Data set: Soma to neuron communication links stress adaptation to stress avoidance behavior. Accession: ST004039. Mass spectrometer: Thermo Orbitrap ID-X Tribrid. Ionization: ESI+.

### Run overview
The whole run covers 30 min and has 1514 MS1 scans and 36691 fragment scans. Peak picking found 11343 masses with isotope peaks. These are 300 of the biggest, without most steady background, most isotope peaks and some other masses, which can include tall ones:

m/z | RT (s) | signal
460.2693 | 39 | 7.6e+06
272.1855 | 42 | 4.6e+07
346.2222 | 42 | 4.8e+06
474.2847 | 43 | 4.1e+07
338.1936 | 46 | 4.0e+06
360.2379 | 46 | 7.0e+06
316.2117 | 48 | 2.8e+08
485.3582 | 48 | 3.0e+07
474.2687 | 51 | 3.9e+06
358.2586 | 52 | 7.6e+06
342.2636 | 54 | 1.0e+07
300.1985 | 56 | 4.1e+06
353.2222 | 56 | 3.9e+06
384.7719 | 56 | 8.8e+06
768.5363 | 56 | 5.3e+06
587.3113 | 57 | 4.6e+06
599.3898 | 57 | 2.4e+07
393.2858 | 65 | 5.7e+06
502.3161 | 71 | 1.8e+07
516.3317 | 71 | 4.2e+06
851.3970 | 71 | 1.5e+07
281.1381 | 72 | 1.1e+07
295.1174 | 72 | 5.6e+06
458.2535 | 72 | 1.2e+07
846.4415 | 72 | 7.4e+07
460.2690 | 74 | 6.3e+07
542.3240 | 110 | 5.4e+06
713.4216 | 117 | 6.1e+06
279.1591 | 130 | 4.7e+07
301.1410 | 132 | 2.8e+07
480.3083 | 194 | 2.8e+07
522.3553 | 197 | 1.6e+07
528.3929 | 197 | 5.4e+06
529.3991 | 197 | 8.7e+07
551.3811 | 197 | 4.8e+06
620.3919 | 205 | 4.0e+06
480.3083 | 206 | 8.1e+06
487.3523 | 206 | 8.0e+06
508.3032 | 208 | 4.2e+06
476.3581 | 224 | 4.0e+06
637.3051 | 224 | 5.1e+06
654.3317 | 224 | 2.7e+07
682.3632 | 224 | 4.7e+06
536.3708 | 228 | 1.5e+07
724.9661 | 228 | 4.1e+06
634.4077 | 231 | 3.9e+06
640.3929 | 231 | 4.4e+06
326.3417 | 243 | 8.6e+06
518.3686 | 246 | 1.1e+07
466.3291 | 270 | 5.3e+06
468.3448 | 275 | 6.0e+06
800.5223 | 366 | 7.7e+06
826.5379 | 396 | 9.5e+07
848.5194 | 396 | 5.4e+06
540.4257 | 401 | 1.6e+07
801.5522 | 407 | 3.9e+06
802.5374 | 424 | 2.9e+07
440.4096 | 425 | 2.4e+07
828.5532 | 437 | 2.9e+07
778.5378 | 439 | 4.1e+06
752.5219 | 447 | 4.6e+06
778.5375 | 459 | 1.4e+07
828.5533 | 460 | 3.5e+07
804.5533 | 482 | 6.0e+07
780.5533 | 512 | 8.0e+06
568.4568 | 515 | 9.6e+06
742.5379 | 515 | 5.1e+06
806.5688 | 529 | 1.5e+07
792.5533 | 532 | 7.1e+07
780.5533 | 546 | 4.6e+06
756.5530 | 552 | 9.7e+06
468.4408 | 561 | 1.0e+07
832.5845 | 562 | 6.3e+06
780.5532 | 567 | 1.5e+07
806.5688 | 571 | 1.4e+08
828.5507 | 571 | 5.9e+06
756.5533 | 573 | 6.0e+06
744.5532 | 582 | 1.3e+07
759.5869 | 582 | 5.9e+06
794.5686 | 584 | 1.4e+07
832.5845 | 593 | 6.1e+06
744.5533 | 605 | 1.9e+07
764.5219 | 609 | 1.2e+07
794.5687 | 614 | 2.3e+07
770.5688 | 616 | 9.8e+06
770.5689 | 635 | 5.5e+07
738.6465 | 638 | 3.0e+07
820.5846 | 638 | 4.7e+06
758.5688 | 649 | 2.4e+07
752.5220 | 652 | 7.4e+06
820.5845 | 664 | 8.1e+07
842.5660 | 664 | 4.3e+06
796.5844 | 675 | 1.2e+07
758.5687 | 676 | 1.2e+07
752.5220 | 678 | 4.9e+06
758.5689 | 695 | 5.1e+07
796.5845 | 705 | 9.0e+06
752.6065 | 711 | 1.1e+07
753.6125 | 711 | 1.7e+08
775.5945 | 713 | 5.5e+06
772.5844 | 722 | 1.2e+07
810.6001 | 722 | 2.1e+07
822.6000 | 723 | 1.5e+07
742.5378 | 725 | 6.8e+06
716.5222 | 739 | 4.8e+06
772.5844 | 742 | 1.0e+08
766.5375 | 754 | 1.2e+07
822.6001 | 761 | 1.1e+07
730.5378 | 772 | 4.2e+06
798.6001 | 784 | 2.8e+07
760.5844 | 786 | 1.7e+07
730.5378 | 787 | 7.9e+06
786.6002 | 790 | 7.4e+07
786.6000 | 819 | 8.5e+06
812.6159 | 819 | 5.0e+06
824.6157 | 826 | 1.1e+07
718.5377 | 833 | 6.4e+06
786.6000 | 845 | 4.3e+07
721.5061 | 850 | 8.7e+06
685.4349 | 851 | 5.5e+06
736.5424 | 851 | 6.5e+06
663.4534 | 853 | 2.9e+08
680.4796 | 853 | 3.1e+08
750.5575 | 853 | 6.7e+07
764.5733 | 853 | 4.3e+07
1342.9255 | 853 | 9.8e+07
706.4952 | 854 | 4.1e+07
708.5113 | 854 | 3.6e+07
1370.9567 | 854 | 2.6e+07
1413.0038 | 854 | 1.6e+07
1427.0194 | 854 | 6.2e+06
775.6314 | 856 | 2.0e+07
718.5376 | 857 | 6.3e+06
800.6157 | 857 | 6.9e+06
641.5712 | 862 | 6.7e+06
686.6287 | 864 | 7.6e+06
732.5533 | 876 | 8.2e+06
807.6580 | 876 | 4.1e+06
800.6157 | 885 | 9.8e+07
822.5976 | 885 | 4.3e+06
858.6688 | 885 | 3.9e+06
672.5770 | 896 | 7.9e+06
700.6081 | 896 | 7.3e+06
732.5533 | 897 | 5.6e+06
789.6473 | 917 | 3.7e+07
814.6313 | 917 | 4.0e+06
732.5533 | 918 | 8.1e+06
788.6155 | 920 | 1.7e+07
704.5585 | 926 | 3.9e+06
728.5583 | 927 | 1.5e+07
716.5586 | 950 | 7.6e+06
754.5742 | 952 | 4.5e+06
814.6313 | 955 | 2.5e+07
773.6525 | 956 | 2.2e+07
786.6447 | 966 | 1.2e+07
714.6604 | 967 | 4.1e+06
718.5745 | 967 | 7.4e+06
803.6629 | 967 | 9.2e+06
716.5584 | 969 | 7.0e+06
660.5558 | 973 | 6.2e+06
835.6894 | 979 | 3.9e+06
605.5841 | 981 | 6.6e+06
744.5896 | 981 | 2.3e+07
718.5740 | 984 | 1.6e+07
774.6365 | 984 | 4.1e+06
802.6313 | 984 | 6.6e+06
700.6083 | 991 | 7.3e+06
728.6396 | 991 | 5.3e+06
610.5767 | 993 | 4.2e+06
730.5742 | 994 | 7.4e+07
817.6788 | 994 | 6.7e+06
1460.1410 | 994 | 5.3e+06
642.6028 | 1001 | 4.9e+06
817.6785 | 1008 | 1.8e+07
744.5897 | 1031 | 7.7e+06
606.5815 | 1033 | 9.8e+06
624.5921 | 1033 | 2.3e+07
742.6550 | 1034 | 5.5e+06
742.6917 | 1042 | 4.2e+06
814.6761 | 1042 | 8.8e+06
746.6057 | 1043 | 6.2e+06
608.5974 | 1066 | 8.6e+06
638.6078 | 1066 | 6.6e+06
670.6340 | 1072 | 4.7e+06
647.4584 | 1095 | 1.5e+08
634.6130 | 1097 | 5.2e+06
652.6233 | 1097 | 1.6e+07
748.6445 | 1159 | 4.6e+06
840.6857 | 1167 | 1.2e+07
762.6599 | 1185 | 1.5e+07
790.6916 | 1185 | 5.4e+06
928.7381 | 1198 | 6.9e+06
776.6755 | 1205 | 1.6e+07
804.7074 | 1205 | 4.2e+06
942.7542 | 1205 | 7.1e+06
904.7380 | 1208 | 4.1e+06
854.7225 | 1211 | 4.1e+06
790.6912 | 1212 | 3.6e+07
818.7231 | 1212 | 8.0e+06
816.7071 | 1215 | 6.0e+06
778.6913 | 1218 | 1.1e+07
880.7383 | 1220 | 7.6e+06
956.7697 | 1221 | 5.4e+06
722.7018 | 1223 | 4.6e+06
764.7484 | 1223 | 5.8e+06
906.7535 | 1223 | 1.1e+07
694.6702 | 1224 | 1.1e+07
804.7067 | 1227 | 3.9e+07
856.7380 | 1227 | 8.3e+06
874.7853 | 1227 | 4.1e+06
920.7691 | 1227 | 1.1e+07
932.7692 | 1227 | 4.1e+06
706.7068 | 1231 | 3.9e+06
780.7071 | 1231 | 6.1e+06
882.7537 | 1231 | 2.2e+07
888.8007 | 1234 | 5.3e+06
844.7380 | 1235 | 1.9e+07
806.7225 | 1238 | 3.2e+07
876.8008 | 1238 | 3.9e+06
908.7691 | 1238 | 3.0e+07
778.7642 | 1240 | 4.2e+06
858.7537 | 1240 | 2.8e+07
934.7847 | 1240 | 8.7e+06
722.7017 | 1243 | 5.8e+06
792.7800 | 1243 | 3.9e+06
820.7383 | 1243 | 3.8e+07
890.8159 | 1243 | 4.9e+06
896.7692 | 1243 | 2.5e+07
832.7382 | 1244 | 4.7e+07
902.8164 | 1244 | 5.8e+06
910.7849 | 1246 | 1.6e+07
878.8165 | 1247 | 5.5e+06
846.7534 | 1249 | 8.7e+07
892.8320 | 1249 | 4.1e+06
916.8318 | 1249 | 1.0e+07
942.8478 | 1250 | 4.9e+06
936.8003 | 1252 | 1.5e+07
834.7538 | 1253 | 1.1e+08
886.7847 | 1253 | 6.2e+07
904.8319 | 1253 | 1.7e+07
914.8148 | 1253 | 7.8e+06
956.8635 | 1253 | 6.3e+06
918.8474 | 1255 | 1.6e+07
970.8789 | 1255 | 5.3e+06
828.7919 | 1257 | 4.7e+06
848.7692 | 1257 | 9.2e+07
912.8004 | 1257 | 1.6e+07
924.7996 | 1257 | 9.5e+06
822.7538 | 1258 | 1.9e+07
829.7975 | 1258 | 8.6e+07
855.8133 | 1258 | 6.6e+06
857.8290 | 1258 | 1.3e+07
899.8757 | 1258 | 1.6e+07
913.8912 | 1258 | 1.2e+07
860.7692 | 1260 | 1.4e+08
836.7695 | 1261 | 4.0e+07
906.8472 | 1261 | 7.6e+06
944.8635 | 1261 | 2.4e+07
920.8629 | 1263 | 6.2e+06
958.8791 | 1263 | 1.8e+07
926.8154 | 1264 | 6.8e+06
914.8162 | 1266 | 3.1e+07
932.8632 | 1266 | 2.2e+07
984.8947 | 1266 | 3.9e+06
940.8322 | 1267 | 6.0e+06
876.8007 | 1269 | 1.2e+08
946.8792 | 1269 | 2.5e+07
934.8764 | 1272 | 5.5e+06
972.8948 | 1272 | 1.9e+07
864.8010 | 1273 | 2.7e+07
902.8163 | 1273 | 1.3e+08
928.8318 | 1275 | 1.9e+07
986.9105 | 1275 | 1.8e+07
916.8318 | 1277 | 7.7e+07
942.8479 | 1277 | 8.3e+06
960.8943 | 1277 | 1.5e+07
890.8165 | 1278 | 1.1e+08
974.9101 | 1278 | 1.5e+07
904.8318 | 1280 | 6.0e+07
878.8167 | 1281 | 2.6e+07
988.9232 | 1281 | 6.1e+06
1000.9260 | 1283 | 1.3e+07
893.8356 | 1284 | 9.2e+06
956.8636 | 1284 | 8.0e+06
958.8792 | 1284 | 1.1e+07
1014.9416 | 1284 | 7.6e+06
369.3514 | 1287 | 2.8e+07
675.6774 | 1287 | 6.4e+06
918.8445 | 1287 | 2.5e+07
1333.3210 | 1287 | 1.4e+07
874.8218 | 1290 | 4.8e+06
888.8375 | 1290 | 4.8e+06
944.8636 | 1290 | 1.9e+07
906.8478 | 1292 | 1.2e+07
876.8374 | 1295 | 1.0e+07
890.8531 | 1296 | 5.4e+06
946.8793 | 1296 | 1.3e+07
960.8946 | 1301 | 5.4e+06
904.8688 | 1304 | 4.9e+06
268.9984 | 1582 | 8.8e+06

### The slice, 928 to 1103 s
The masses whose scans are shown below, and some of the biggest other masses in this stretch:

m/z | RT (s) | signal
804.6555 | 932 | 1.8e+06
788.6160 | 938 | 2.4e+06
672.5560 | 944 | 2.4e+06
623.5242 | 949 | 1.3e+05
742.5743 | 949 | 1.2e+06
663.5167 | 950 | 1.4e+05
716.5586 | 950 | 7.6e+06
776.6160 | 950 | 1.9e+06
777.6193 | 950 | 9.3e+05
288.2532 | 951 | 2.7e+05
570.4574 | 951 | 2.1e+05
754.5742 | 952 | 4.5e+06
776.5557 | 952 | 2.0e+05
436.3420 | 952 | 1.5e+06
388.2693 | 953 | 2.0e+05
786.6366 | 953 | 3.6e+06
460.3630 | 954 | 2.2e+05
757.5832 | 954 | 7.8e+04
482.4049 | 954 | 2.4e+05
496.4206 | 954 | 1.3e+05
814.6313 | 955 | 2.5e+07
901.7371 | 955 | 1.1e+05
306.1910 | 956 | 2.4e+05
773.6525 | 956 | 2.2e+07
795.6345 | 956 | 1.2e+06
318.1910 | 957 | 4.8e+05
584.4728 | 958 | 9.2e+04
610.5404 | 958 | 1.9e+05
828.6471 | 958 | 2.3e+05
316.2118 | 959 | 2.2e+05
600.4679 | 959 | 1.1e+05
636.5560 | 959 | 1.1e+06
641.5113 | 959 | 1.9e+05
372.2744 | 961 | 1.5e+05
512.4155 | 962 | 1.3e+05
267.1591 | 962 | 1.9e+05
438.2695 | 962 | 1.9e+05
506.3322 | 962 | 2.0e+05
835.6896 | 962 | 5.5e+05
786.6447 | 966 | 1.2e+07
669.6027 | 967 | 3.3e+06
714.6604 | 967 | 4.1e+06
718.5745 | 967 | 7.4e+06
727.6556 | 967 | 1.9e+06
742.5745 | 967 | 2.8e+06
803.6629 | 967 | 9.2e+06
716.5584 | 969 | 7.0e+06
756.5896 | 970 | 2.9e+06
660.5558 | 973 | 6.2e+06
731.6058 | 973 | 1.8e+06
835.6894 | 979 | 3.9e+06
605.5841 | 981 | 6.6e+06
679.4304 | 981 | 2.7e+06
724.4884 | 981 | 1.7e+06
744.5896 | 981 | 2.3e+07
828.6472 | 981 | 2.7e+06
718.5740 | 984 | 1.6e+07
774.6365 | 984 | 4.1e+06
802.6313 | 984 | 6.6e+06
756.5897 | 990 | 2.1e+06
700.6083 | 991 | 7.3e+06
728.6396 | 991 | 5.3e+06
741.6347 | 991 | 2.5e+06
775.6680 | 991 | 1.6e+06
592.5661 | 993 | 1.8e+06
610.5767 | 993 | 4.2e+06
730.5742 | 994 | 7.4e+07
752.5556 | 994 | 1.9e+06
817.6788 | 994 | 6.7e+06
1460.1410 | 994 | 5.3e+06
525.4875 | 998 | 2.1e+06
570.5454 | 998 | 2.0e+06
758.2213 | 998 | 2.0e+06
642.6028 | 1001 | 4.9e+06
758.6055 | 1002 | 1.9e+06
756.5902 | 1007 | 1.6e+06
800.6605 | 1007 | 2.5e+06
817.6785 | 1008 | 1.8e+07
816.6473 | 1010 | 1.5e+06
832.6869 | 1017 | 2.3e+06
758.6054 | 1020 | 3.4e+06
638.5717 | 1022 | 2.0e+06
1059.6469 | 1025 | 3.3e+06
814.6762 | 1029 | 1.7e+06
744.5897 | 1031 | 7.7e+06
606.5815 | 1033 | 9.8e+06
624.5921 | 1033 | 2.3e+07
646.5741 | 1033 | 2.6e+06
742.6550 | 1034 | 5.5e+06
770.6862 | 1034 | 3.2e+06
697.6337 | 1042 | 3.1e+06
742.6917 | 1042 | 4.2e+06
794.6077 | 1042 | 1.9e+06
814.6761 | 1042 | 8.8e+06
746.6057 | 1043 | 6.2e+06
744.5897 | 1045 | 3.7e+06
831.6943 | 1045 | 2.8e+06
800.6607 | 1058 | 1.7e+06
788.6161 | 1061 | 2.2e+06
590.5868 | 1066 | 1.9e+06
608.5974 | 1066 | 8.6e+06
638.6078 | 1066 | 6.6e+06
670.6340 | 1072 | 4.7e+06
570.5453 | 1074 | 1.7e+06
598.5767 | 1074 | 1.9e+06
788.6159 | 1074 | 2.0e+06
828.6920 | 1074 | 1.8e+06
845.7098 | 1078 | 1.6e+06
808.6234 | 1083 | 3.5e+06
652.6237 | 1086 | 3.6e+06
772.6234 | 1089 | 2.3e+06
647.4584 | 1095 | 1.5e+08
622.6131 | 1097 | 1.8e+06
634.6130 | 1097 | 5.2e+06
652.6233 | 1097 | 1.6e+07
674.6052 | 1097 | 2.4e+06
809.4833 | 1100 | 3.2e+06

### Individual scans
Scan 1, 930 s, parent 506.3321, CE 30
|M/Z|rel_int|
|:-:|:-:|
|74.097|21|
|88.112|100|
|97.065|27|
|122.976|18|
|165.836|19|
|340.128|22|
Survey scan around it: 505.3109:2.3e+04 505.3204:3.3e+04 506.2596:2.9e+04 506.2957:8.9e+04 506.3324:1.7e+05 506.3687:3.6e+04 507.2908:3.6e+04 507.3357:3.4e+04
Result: Tentative formulas, best first: C25H48NO9+ 0.56. Small ions: 97.065 C6H9O+, 88.112 C5H14N+, 74.097 C4H12N+.

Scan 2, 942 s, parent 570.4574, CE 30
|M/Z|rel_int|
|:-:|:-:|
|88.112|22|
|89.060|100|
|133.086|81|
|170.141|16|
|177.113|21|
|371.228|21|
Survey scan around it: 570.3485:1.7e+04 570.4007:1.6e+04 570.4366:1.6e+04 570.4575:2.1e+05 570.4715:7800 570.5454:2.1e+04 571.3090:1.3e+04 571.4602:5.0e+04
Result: Assigned ions: 133.086 C6H13O3+, 89.060 C4H9O2+. Ion formula C29H64NO9+; adduct and structure open. Confidence 0.97. Class: Organooxygen compounds.

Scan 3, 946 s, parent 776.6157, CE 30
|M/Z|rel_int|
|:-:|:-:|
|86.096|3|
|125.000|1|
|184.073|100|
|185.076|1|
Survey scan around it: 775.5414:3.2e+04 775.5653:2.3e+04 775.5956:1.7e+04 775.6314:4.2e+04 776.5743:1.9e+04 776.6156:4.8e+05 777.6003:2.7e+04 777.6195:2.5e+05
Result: Lipid PC 35:0 (C43H86NO8P, [M+H]+); chains and positions are not fixed. Confidence 1.00.

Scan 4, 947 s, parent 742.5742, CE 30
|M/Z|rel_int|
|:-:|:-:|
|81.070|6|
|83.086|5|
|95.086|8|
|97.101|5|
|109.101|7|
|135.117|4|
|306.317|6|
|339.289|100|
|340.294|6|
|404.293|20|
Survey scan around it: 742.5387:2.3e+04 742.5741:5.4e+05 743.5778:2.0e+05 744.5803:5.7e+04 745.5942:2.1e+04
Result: Assigned ions: 339.289 C21H39O3+, 95.086 C7H11+. Ion formula probably C42H81NO7P+.

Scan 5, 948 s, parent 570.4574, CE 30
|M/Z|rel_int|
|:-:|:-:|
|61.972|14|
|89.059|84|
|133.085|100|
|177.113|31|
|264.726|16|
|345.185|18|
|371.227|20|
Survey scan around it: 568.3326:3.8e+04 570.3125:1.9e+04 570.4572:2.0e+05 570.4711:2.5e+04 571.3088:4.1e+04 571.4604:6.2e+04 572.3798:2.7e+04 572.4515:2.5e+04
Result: Likely formula C29H60O9 ([M+NH4]+, ion C29H64NO9+). Confidence 0.93. Class: Organooxygen compounds.
Candidates for C29H60O9 [M+NH4]+, with the chance of each: 0.26 CCCCCCCCCCCC(C)OCCOCCOCCOCCOCCOCCOCCOCCO | 0.14 CCCCCCCCCCCCCOCCOCCOCCOCCOCCOCCOCCOCCO | 0.04 CCCCCCCCCCC(CC)OCCOCCOCCOCCOCCOCCOCCOCCO (in silico) | 0.03 CCCCCCC(CCCCCC)OCCOCCOCCOCCOCCOCCOCCOCCO (in silico) | 0.53 something else

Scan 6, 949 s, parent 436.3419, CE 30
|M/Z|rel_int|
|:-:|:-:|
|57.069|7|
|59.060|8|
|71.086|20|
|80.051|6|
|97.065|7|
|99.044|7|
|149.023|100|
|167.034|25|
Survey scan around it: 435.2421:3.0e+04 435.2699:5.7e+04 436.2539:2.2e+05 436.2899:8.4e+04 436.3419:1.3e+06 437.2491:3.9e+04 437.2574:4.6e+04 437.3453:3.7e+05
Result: Fragment formulas: 167.034 C8H7O4+, 149.023 C8H5O3+, 99.044 C5H7O2+, 97.065 C6H9O+, 71.086 C5H11+, 57.069 C4H9+. Likely formula C26H42O4 ([M+NH4]+, ion C26H46NO4+). Confidence 0.96. Class: Benzene and substituted derivatives.

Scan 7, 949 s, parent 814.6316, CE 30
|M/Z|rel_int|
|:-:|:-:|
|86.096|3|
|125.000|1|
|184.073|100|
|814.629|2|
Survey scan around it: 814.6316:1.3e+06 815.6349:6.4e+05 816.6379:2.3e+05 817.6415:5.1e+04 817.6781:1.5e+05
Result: Likely formula C46H88NO8P ([M+H]+, ion C46H89NO8P+). Confidence 0.95. Class: Glycerophospholipids.

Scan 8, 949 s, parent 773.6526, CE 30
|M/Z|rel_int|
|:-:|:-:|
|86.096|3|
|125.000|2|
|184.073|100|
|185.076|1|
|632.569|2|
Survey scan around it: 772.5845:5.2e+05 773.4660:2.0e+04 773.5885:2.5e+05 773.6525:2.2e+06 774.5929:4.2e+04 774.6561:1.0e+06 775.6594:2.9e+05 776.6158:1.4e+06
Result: Fragments are those of a sphingomyelin. Mass fits SM 39:1;O2, C44H89N2O6P, as [M+H]+. Only the total of carbons and double bonds is known.

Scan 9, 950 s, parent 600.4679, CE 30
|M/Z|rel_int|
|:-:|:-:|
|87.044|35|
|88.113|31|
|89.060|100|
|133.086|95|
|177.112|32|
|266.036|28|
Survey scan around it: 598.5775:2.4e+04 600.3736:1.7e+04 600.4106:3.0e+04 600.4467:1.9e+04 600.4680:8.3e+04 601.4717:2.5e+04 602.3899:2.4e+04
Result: Ion formula C30H66NO10+; adduct and structure open. Confidence 0.99.

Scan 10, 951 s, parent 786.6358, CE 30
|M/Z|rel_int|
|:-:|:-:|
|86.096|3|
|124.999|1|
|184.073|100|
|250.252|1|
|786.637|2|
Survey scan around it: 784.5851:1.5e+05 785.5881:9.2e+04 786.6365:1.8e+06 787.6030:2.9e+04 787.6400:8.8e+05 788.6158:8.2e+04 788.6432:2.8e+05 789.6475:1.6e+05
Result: Likely formula C45H88NO7P ([M+H]+, ion C45H89NO7P+). Confidence 0.91.

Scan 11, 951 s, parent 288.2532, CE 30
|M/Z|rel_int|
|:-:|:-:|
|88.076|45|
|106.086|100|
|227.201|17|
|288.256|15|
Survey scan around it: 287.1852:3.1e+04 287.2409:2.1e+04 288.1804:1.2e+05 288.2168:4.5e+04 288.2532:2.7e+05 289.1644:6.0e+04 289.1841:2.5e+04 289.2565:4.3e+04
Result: Fragments: 227.201 C14H27O2+, 106.086 C4H12NO2+, 88.076 C4H10NO+. [M+H]+ of C16H33NO3: Lauryl diethanolamide, CCCCCCCCCCCC(=O)N(CCO)CCO, or an isomer much like it. Confidence 0.99. Class: Fatty Acyls.
Candidates for C16H33NO3 [M+H]+, with the chance of each: 0.16 Lauryl diethanolamide, CCCCCCCCCCCC(=O)N(CCO)CCO | 0.84 something else

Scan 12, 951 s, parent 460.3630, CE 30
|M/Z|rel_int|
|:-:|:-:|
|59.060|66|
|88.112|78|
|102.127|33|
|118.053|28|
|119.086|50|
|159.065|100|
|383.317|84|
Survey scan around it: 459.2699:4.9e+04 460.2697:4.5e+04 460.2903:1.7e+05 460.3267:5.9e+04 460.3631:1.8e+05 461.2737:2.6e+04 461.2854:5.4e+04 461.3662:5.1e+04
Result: Fragment formulas: 159.065 C7H11O4+, 119.086 C9H11+. Ion formula C25H50NO6+; adduct and structure open. Confidence 0.97. Class: Glycerolipids.

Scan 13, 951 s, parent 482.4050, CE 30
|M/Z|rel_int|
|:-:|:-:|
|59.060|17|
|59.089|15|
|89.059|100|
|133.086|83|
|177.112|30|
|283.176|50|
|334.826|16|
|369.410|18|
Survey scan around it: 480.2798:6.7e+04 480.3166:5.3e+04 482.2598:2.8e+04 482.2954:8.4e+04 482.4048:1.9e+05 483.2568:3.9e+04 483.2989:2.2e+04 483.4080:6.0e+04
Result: Likely formula C25H52O7 ([M+NH4]+, ion C25H56NO7+). Confidence 0.91.
Candidates for C25H52O7 [M+NH4]+, with the chance of each: 0.28 CCCCCCCCCCCCCOCCOCCOCCOCCOCCOCCO | 0.06 CCCCCCCCCCCC(C)OCCOCCOCCOCCOCCOCCO (in silico) | 0.66 something else

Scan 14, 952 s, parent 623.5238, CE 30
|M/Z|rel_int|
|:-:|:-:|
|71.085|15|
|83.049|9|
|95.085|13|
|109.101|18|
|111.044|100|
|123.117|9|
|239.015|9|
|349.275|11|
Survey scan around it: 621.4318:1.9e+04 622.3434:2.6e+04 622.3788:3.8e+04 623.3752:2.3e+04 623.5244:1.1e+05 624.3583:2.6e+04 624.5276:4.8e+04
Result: Ion formula probably C38H71O6+. Confidence 0.89.

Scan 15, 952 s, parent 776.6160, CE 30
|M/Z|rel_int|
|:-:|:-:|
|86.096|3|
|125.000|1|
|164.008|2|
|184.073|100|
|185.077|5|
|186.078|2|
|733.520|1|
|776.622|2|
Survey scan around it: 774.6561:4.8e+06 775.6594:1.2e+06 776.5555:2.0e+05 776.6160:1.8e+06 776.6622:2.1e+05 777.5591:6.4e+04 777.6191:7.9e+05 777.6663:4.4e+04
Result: phosphatidylcholine; PC 35:0; C43H86NO8P; [M+H]+. Sum composition; the individual chains are not resolved.

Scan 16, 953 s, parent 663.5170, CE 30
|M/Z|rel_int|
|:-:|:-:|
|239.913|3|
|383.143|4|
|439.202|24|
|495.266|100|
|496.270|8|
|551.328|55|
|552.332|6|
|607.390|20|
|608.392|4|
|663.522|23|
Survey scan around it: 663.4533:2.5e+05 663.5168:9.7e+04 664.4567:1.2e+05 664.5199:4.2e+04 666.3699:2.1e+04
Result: Ion formula C38H72NaO7+; adduct and structure open. This ion alone may not settle the call. Much of the strong signal is not assigned to this ion. The spectrum may be mixed.

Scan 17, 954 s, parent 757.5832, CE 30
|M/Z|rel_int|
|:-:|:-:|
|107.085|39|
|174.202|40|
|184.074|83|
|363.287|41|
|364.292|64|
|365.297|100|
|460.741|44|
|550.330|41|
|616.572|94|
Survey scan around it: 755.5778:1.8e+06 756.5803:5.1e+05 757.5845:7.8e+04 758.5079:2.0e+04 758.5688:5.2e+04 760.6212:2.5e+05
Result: Ion formula probably C42H82N2O7P+. This ion alone may not settle the call.

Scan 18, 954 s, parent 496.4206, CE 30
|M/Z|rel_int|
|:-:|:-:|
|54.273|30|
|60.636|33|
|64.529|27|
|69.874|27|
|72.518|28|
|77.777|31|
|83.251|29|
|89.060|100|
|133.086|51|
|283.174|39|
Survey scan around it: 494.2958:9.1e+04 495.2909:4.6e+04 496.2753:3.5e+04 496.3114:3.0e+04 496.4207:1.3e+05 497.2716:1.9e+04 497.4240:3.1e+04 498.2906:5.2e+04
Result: Likely formula C26H54O7 ([M+NH4]+, ion C26H58NO7+). Much of the strong signal is not assigned to this ion.

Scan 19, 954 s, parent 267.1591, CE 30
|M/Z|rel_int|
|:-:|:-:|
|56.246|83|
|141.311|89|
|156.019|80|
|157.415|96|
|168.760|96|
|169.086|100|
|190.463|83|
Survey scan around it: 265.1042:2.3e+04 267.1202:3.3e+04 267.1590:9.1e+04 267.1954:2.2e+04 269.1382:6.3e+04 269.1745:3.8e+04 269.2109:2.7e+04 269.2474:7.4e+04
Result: Ion formula probably C15H23O4+. A better scan would help confirm this. Much of the strong signal is not assigned to this ion.

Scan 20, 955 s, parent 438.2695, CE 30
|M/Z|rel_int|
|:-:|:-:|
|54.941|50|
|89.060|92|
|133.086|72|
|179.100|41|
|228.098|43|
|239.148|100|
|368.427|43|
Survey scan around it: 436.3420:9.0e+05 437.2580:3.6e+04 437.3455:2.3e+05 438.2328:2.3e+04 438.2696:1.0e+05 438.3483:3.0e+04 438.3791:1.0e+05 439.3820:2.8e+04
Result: Ion formula probably C20H40NO9+. This ion alone may not settle the call. Confidence 0.58. The spectrum may be mixed.

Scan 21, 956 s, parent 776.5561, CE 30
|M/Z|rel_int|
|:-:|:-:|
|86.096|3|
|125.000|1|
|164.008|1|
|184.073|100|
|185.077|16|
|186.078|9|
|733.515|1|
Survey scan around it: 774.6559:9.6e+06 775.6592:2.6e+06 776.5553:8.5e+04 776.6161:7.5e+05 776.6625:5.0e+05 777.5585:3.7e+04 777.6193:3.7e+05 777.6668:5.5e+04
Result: Ion formula C43H80NNaO7P+; adduct and structure open. Confidence 0.98. Class: Glycerophospholipids. This ion alone may not settle the call.

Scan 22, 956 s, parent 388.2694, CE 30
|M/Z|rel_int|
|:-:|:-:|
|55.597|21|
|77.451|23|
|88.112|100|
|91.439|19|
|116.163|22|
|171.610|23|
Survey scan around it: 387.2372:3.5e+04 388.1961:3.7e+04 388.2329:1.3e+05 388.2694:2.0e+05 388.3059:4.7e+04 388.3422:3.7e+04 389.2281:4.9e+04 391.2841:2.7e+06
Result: Ion formula probably C20H38NO6+. This ion alone may not settle the call. Much of the strong signal is not assigned to this ion. The spectrum may be mixed.

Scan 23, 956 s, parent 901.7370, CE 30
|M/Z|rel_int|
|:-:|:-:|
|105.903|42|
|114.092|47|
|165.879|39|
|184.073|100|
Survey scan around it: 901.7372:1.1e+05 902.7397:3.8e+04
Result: Ion formula probably C51H102N2O8P+.

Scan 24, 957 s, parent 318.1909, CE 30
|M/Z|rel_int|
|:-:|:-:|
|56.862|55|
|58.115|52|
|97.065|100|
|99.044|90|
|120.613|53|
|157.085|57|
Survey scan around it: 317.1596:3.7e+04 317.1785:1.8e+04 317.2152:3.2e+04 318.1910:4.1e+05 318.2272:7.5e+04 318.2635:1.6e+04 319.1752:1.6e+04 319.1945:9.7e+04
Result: Assigned ions: 157.085 C8H13O3+, 99.044 C5H7O2+, 97.065 C6H9O+. Ion formula C15H28NO6+; adduct and structure open. Confidence 0.91.

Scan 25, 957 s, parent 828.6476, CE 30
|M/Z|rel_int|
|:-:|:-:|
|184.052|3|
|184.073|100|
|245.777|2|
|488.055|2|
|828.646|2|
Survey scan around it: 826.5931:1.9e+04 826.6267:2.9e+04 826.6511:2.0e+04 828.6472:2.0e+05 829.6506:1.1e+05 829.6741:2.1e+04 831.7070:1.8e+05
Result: Likely formula C47H90NO8P ([M+H]+, ion C47H91NO8P+). Confidence 0.89. Class: Glycerophospholipids.

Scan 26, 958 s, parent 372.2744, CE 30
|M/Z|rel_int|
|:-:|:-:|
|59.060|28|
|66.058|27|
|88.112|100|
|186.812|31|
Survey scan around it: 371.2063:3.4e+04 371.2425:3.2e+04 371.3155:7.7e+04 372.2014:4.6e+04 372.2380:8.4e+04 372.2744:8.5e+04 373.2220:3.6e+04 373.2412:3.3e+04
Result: Ion formula probably C20H38NO5+. A better scan would help confirm this. Confidence 0.80. The spectrum may be mixed.

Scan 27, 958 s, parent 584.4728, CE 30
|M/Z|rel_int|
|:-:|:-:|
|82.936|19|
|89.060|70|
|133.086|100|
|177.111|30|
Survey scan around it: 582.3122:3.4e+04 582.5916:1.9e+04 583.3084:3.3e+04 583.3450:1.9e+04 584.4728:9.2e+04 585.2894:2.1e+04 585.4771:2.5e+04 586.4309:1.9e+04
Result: Assigned ions: 133.086 C6H13O3+, 89.060 C4H9O2+. Tentatively CCCCCCCCCCCCCCOCCOCCOCCOCCOCCOCCOCCOCCO or a related isomer (C30H62O9, [M+NH4]+). Confidence 0.59. Class: Organooxygen compounds.

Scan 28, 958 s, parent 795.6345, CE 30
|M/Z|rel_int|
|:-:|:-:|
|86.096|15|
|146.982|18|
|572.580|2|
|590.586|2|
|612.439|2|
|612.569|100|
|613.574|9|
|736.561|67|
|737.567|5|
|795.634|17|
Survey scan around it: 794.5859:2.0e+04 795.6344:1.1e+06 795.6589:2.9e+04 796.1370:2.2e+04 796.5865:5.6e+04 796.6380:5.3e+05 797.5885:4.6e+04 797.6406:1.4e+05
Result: Appears at about the same time as scan 8, and the two masses fit one molecule, C44H89N2O6P, as [M+H]+ there and [M+Na]+ here. The ion is then C44H89N2NaO6P+.

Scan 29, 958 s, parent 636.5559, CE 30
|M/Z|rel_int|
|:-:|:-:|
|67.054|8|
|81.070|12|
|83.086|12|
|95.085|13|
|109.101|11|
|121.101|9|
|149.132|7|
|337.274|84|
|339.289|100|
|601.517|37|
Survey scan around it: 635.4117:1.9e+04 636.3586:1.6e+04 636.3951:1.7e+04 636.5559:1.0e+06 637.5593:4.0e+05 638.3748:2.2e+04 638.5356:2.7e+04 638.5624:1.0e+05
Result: Lipid: DG 18:1_18:2 (C39H70O5, [M+NH4]+).

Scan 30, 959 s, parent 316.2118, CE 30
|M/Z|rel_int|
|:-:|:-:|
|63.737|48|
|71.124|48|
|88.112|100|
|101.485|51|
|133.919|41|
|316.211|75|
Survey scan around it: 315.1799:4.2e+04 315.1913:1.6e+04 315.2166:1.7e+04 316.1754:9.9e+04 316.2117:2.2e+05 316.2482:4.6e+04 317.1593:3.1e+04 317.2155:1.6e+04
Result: Ion formula probably C16H30NO5+. A better scan would help confirm this. Much of the strong signal is not assigned to this ion.

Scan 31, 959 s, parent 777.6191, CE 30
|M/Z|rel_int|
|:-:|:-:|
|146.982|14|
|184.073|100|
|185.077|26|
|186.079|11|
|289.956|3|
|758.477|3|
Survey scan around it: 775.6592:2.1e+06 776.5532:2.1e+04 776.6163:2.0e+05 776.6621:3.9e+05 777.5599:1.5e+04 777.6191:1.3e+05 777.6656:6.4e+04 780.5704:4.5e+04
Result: Lipid PC 35:0 (C43H86NO8P, [M+H]+); chains and positions are not fixed. The selected precursor is its M+1 isotope peak. Confidence 0.93.

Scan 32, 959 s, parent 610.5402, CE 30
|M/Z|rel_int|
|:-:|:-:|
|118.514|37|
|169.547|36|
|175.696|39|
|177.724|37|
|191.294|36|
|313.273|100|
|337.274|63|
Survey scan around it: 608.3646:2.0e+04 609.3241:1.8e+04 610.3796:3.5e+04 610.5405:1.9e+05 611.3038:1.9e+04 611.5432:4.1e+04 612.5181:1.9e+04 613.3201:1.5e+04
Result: Ion formula C37H72NO5+; adduct and structure open. A better scan would help confirm this. Much of the strong signal is not assigned to this ion.

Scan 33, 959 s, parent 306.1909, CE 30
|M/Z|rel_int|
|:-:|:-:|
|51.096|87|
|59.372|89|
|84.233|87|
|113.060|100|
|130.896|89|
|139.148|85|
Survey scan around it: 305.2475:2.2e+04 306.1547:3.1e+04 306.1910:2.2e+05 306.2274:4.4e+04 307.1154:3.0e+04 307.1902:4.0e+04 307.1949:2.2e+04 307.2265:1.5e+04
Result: Ion formula C14H28NO6+; adduct and structure open. This ion alone may not settle the call. Much of the strong signal is not assigned to this ion.

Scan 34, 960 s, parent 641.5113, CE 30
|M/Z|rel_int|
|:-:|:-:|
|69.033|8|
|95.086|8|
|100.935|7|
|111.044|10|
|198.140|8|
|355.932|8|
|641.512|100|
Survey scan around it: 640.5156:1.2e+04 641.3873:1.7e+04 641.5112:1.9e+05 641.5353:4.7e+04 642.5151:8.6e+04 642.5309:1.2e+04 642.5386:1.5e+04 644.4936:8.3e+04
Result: Appears at about the same time as scan 29, and the two masses fit one molecule, C39H70O5, as [M+NH4]+ there and [M+Na]+ here. The ion is then C39H70NaO5+.

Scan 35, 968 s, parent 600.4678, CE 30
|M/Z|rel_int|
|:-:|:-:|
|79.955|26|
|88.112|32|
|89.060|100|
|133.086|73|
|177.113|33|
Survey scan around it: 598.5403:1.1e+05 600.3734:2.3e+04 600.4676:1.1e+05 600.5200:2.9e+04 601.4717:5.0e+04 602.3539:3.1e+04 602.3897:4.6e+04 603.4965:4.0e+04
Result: Fragments: 133.086 C6H13O3+, 89.060 C4H9O2+. Ion formula probably C30H66NO10+. Confidence 0.89. Class: Organooxygen compounds.

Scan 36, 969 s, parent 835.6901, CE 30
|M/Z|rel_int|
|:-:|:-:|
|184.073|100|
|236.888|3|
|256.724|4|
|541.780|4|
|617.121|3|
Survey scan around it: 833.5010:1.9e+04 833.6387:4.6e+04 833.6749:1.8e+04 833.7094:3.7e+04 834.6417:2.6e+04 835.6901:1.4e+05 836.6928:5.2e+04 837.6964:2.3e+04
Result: Ion formula probably C46H96N2O8P+. Confidence 0.72. Class: Glycerophospholipids.

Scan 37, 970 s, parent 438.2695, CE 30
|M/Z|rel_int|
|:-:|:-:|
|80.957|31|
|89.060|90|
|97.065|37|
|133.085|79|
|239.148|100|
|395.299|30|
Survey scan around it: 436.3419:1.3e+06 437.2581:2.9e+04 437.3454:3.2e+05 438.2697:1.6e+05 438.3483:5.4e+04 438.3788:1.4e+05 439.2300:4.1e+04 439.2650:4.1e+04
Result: Ion formula probably C20H40NO9+. This ion alone may not settle the call. Confidence 0.52. The spectrum may be mixed.

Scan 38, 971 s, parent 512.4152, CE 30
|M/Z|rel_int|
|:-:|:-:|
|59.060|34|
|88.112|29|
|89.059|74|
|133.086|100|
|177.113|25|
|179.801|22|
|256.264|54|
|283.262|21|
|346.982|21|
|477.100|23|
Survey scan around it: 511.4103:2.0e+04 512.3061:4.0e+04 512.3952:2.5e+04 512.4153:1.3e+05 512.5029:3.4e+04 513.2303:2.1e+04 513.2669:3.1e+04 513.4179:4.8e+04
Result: Ion formula C26H58NO8+; adduct and structure open. Confidence 0.94. Class: Organooxygen compounds. A better scan would help confirm this. The spectrum may be mixed.

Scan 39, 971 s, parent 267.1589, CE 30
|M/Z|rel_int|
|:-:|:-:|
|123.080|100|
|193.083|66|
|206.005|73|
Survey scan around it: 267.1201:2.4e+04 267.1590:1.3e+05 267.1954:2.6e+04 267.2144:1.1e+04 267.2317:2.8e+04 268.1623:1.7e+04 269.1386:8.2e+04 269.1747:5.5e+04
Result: Ion formula C15H23O4+; adduct and structure open.

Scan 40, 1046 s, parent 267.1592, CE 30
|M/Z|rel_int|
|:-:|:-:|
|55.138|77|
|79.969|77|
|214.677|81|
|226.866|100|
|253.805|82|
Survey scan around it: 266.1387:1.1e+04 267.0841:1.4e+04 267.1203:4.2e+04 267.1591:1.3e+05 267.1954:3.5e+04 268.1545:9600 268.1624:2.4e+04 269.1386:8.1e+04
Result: Ion formula probably C15H23O4+. A better scan would help confirm this. Much of the strong signal is not assigned to this ion.

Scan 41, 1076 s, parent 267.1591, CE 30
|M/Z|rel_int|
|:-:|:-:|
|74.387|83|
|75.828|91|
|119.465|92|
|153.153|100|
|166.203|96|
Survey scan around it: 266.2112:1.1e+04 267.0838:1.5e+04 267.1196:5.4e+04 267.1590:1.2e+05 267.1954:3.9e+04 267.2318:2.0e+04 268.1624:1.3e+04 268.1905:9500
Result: Ion formula C15H23O4+; adduct and structure open. A better scan would help confirm this. Much of the strong signal is not assigned to this ion. The spectrum may be mixed.

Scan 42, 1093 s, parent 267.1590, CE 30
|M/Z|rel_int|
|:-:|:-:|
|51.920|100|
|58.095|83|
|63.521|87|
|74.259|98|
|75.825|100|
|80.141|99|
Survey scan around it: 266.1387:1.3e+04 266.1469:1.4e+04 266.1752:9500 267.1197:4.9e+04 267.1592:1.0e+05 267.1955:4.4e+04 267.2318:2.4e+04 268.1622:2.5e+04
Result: Ion formula C15H23O4+; adduct and structure open. A better scan would help confirm this. Much of the strong signal is not assigned to this ion. The spectrum may be mixed.

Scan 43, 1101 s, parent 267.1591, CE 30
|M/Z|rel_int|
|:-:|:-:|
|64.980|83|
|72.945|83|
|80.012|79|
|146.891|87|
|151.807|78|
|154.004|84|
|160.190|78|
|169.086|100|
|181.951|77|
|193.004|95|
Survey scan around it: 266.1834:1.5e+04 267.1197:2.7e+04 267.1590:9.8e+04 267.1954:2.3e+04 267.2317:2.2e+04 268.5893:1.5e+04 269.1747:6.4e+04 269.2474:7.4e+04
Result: Ion formula probably C15H23O4+. A better scan would help confirm this. Much of the strong signal is not assigned to this ion.

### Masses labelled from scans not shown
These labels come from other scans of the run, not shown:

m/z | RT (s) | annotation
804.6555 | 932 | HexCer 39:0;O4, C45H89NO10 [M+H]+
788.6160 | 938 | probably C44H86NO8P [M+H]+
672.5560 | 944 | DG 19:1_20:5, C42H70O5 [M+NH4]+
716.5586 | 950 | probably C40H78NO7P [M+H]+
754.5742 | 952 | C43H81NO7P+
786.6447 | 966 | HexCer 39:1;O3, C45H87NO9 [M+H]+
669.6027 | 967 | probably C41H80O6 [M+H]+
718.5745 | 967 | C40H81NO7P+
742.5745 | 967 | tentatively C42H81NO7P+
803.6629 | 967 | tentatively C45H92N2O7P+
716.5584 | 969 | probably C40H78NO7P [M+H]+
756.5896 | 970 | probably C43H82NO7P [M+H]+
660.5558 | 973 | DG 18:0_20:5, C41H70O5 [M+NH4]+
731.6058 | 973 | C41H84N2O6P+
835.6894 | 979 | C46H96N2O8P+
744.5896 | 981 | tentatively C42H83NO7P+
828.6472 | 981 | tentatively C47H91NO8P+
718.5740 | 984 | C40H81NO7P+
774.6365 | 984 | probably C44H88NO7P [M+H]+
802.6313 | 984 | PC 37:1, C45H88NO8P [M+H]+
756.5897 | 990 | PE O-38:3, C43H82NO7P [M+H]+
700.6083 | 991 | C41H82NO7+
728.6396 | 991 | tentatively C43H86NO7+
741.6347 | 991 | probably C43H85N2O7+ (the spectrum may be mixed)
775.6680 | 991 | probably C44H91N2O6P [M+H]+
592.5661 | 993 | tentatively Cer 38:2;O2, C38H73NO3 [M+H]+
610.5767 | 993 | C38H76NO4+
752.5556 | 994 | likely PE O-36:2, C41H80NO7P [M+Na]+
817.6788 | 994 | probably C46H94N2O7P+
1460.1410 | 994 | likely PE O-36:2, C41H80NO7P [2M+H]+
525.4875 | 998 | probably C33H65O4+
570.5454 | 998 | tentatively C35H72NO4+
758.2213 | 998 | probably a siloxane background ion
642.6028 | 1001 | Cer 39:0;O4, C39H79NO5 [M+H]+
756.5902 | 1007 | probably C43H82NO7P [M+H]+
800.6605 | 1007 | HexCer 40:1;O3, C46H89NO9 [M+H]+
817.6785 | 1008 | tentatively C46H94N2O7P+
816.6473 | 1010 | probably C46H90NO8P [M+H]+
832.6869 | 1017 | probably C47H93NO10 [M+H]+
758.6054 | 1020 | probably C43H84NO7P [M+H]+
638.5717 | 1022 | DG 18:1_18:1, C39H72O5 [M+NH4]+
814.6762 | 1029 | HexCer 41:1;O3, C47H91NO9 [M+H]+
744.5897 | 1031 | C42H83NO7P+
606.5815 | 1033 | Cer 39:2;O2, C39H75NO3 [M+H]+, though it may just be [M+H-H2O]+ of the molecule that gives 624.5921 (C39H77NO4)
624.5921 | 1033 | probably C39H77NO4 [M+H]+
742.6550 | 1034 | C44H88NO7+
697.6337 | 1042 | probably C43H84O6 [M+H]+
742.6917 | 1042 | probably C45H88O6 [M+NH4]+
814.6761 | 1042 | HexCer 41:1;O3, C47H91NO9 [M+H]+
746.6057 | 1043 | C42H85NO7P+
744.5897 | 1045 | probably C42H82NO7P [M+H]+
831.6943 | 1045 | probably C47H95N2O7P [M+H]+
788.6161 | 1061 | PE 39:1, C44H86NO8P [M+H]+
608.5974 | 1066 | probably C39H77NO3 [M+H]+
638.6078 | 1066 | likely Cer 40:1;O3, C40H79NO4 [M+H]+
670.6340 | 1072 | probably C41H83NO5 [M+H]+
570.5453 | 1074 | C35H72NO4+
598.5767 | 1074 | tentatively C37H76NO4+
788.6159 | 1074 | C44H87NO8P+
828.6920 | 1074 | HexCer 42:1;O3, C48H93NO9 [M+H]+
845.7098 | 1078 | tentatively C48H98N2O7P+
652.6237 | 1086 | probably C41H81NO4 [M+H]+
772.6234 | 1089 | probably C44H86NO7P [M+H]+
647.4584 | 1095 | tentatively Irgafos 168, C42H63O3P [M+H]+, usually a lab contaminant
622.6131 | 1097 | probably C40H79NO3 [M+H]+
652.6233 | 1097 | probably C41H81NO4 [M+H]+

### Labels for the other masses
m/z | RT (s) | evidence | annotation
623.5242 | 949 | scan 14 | tentatively C38H71O6+
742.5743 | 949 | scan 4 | tentatively C42H81NO7P+
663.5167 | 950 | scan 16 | probably C38H72NaO7+ (the spectrum may be mixed)
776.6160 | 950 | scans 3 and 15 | PC 35:0, C43H86NO8P [M+H]+
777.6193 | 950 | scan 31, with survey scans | probably an isotope peak of 776.6160
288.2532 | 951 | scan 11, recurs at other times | Lauryl diethanolamide or an isomer, C16H33NO3 [M+H]+, usually a lab contaminant (perhaps background, or a peak's tail)
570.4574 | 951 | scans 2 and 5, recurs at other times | probably C29H60O9 [M+NH4]+ (perhaps background, or a peak's tail)
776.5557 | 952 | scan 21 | probably C43H80NNaO7P+
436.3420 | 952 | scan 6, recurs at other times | probably C26H42O4 [M+NH4]+ (perhaps background, or a peak's tail)
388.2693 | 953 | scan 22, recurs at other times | tentatively C20H38NO6+ (the spectrum may be mixed) (perhaps background, or a peak's tail)
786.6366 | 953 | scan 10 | probably C45H88NO7P [M+H]+
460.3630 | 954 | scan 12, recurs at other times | C25H50NO6+ (perhaps background, or a peak's tail)
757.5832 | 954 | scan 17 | tentatively C42H82N2O7P+
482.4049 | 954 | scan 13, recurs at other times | probably C25H52O7 [M+NH4]+ (perhaps background, or a peak's tail)
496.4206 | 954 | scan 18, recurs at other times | probably C26H54O7 [M+NH4]+ (the spectrum may be mixed) (perhaps background, or a peak's tail)
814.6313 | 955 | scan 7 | probably C46H88NO8P [M+H]+
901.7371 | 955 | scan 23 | tentatively C51H102N2O8P+
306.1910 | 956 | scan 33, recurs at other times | probably C14H28NO6+ (the spectrum may be mixed) (perhaps background, or a peak's tail)
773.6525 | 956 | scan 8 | SM 39:1;O2, C44H89N2O6P [M+H]+
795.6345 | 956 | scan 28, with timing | probably [M+Na]+ of the molecule that gives 773.6525 (SM 39:1;O2)
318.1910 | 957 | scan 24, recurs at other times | C15H28NO6+ (perhaps background, or a peak's tail)
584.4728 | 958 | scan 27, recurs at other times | tentatively CCCCCCCCCCCCCCOCCOCCOCCOCCOCCOCCOCCOCCO or an isomer, C30H62O9 [M+NH4]+, usually a lab contaminant (perhaps background, or a peak's tail)
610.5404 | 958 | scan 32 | probably C37H72NO5+ (the spectrum may be mixed)
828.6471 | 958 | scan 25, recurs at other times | probably C47H90NO8P [M+H]+ (perhaps background, or a peak's tail)
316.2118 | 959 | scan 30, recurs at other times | tentatively C16H30NO5+ (the spectrum may be mixed) (perhaps background, or a peak's tail)
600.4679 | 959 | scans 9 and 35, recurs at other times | C30H66NO10+ (perhaps background, or a peak's tail)
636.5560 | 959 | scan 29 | DG 18:1_18:2, C39H70O5 [M+NH4]+
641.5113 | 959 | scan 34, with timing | probably [M+Na]+ of the molecule that gives 636.5560 (DG 18:1_18:2)
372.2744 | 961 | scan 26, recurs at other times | tentatively C20H38NO5+ (the spectrum may be mixed) (perhaps background, or a peak's tail)
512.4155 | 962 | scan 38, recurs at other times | probably C26H58NO8+ (the spectrum may be mixed) (perhaps background, or a peak's tail)
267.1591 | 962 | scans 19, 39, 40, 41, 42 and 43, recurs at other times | tentatively C15H23O4+ (the spectrum may be mixed) (perhaps background, or a peak's tail)
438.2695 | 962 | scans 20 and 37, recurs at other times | tentatively C20H40NO9+ (the spectrum may be mixed) (perhaps background, or a peak's tail)
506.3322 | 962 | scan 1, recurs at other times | unknown (perhaps background, or a peak's tail)
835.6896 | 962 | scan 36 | tentatively C46H96N2O8P+
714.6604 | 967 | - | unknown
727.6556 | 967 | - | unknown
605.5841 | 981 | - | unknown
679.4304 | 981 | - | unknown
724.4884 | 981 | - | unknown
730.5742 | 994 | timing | probably [M+H]+ of the molecule that gives 752.5556 (likely PE O-36:2)
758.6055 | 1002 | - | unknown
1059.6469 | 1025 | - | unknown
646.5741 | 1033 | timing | probably [M+Na]+ of the molecule that gives 624.5921 (C39H77NO4)
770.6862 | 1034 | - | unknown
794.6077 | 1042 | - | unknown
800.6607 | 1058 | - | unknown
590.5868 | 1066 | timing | probably [M+H-H2O]+ of the molecule that gives 608.5974 (C39H77NO3)
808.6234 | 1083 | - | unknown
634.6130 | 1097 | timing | probably [M+H-H2O]+ of the molecule that gives 652.6233 (C41H81NO4)
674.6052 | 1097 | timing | probably [M+Na]+ of the molecule that gives 652.6233 (C41H81NO4)
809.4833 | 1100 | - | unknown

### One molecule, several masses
- At 956 s, 2 masses probably come from one molecule, SM 39:1;O2 (C44H89N2O6P): 773.6525 [M+H]+ and 795.6345 [M+Na]+.
- At 959 s, 2 masses probably come from one molecule, DG 18:1_18:2 (C39H70O5): 636.5560 [M+NH4]+ and 641.5113 [M+Na]+.
- At 994 s, 2 masses probably come from one molecule, likely PE O-36:2 (C41H80NO7P): 752.5556 [M+Na]+ and 730.5742 [M+H]+.
- At 1033 s, 2 masses probably come from one molecule, C39H77NO4: 624.5921 [M+H]+ and 646.5741 [M+Na]+.
- At 1066 s, 2 masses probably come from one molecule, C39H77NO3: 608.5974 [M+H]+ and 590.5868 [M+H-H2O]+.
- At 1097 s, 3 masses probably come from one molecule, C41H81NO4: 652.6233 [M+H]+, 674.6052 [M+Na]+ and 634.6130 [M+H-H2O]+.